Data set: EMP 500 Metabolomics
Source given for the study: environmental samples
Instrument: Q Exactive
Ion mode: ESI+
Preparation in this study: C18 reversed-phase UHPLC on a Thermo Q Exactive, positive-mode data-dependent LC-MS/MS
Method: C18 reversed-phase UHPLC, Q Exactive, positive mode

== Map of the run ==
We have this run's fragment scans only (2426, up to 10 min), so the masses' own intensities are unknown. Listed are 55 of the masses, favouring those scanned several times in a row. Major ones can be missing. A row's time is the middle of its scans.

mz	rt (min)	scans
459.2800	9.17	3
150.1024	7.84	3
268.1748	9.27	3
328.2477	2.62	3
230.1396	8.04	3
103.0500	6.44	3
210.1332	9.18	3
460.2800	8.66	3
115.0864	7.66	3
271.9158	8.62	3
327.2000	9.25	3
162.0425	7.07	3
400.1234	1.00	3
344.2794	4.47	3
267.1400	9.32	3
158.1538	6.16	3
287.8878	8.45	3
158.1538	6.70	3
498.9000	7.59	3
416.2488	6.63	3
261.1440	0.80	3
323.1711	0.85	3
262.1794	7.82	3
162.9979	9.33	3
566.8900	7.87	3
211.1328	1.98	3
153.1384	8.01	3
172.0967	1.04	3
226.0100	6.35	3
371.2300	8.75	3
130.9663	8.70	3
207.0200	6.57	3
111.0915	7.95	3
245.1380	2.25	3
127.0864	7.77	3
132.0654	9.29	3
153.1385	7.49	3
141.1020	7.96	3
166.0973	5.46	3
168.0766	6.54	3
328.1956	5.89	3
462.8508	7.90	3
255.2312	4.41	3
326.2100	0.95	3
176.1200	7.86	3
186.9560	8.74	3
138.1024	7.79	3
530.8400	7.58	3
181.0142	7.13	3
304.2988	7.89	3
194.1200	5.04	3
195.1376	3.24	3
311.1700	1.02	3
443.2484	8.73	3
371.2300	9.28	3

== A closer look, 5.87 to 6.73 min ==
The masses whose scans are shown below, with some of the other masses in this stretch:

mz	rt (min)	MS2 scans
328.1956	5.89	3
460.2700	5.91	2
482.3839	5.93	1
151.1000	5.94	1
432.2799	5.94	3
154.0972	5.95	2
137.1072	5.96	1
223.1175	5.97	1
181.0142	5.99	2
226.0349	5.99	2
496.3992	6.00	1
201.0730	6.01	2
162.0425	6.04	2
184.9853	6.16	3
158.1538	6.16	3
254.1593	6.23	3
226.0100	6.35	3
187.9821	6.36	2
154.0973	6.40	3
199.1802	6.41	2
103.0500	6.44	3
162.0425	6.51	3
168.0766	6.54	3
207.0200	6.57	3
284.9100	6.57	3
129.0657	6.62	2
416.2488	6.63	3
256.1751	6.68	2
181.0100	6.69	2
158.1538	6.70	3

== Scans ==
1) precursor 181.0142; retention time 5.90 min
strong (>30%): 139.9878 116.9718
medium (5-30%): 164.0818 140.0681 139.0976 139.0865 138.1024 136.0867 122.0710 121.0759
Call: Probably not a sample metabolite as such: nickel adduct ion, NiC6H9N3+. Estimated probability 0.54.

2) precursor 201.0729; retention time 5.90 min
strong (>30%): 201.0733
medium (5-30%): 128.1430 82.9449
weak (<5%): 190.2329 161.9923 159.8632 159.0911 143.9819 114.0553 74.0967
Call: Likely inorganic or metal-containing ion. This scan alone may not settle the call. Estimated probability 0.77.

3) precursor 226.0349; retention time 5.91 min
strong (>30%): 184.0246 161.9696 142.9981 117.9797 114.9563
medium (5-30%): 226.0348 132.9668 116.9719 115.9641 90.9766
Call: Likely inorganic or metal-containing ion. This scan alone may not settle the call. Estimated probability 0.77.

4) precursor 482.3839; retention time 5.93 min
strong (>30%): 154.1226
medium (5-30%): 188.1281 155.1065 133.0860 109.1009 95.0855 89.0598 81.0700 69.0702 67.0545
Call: Tentative composition C28H52NO5+. This ion alone may not settle the call. Estimated probability 0.71.
Peak assignments: m/z 67.0545 C5H7+; m/z 69.0702 C5H9+; m/z 81.0700 C6H9+; m/z 95.0855 C7H11+; m/z 109.1009 C8H13+; m/z 154.1226 C9H16NO+; m/z 155.1065 C9H15O2+; m/z 188.1281 C9H18NO3+

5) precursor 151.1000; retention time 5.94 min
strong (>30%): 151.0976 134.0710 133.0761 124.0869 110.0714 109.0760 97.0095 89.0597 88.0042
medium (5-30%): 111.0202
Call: Formula: undetermined. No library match.

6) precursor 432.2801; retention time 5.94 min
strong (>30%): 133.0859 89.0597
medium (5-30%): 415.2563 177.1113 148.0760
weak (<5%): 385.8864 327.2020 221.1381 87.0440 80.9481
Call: Likely Nonaethylene glycol, OCCOCCOCCOCCOCCOCCOCCOCCOCCO (C18H38O10, [M+NH4]+). Estimated probability 0.87. Likely class: Organooxygen compounds.
Structure candidates for C18H38O10 [M+NH4]+, most likely first: Nonaethylene glycol, OCCOCCOCCOCCOCCOCCOCCOCCOCCO: 0.87; other: 0.13
Peak assignments: m/z 89.0597 C4H9O2+ (*CCOCCO); m/z 133.0859 C6H13O3+ (*CCOCCOCCO); m/z 177.1113 C8H17O4+ (*CCOCCOCCOCCO)

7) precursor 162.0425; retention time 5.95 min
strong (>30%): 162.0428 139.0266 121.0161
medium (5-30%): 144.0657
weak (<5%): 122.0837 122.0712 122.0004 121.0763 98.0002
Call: Probably not a sample metabolite as such: calcium adduct ion, CaC2H10N4O2+. Estimated probability 0.67.

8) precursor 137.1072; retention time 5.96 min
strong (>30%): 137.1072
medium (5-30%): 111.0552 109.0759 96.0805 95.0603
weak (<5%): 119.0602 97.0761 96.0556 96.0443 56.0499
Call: Composition C8H13N2+; not identified further. Estimated probability 1.00.
Peak assignments: m/z 56.0499 C3H6N+; m/z 95.0603 C5H7N2+; m/z 96.0805 C6H10N+; m/z 97.0761 C5H9N2+; m/z 109.0759 C6H9N2+; m/z 137.1072 precursor

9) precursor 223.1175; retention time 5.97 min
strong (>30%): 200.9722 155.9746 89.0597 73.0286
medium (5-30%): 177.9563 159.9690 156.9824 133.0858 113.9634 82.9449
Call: Ion C9H19O6+, likely [M+H]+ of C9H18O6; structure open. Much of the strong signal is not assigned to this ion.

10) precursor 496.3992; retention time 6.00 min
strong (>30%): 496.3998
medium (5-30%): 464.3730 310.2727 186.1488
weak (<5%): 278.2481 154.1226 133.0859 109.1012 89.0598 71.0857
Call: Composition C29H54NO5+; not identified further. Estimated probability 0.96.
Peak assignments: m/z 71.0857 C5H11+; m/z 109.1012 C8H13+; m/z 154.1226 C9H16NO+; m/z 186.1488 C10H20NO2+; m/z 278.2481 C18H32NO+; m/z 310.2727 C19H36NO2+; m/z 464.3730 C28H50NO4+; m/z 496.3998 precursor

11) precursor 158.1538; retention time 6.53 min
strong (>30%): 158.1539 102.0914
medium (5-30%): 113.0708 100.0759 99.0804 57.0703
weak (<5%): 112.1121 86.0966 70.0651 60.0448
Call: Ion C9H20NO+, likely [M+H]+ of C9H19NO; structure open. Estimated probability 0.86.
Peak assignments: m/z 57.0703 C4H9+; m/z 60.0448 C2H6NO+; m/z 70.0651 C4H8N+; m/z 86.0966 C5H12N+; m/z 99.0804 C6H11O+; m/z 100.0759 C5H10NO+; m/z 102.0914 C5H12NO+; m/z 112.1121 C7H14N+; m/z 158.1539 precursor

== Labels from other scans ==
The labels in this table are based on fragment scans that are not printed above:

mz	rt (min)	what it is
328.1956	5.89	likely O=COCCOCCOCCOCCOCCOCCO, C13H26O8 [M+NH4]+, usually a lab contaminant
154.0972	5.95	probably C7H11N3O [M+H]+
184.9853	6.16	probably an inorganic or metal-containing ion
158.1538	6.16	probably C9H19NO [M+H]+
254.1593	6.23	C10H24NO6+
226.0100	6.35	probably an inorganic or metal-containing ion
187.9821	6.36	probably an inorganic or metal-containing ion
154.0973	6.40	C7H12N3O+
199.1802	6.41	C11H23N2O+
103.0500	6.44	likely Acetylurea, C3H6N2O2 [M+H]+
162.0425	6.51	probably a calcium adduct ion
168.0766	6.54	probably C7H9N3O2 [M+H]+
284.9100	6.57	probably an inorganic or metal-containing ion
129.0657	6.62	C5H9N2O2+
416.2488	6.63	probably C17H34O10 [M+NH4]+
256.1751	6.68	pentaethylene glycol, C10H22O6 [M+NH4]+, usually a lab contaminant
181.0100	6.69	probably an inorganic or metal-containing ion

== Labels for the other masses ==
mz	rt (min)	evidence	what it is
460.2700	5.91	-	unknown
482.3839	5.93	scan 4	tentatively C28H52NO5+
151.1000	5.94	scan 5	unknown
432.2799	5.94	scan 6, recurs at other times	likely Nonaethylene glycol, C18H38O10 [M+NH4]+, usually a lab contaminant (perhaps background, or a peak's tail)
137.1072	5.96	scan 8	C8H13N2+
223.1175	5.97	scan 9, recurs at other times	probably C9H18O6 [M+H]+ (the spectrum may be mixed) (perhaps background, or a peak's tail)
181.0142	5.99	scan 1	probably a nickel adduct ion
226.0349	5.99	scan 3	probably an inorganic or metal-containing ion
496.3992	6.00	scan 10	C29H54NO5+
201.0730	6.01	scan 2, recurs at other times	probably an inorganic or metal-containing ion (perhaps background, or a peak's tail)
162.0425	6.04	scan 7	probably a calcium adduct ion
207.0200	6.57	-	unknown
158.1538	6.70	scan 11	probably C9H19NO [M+H]+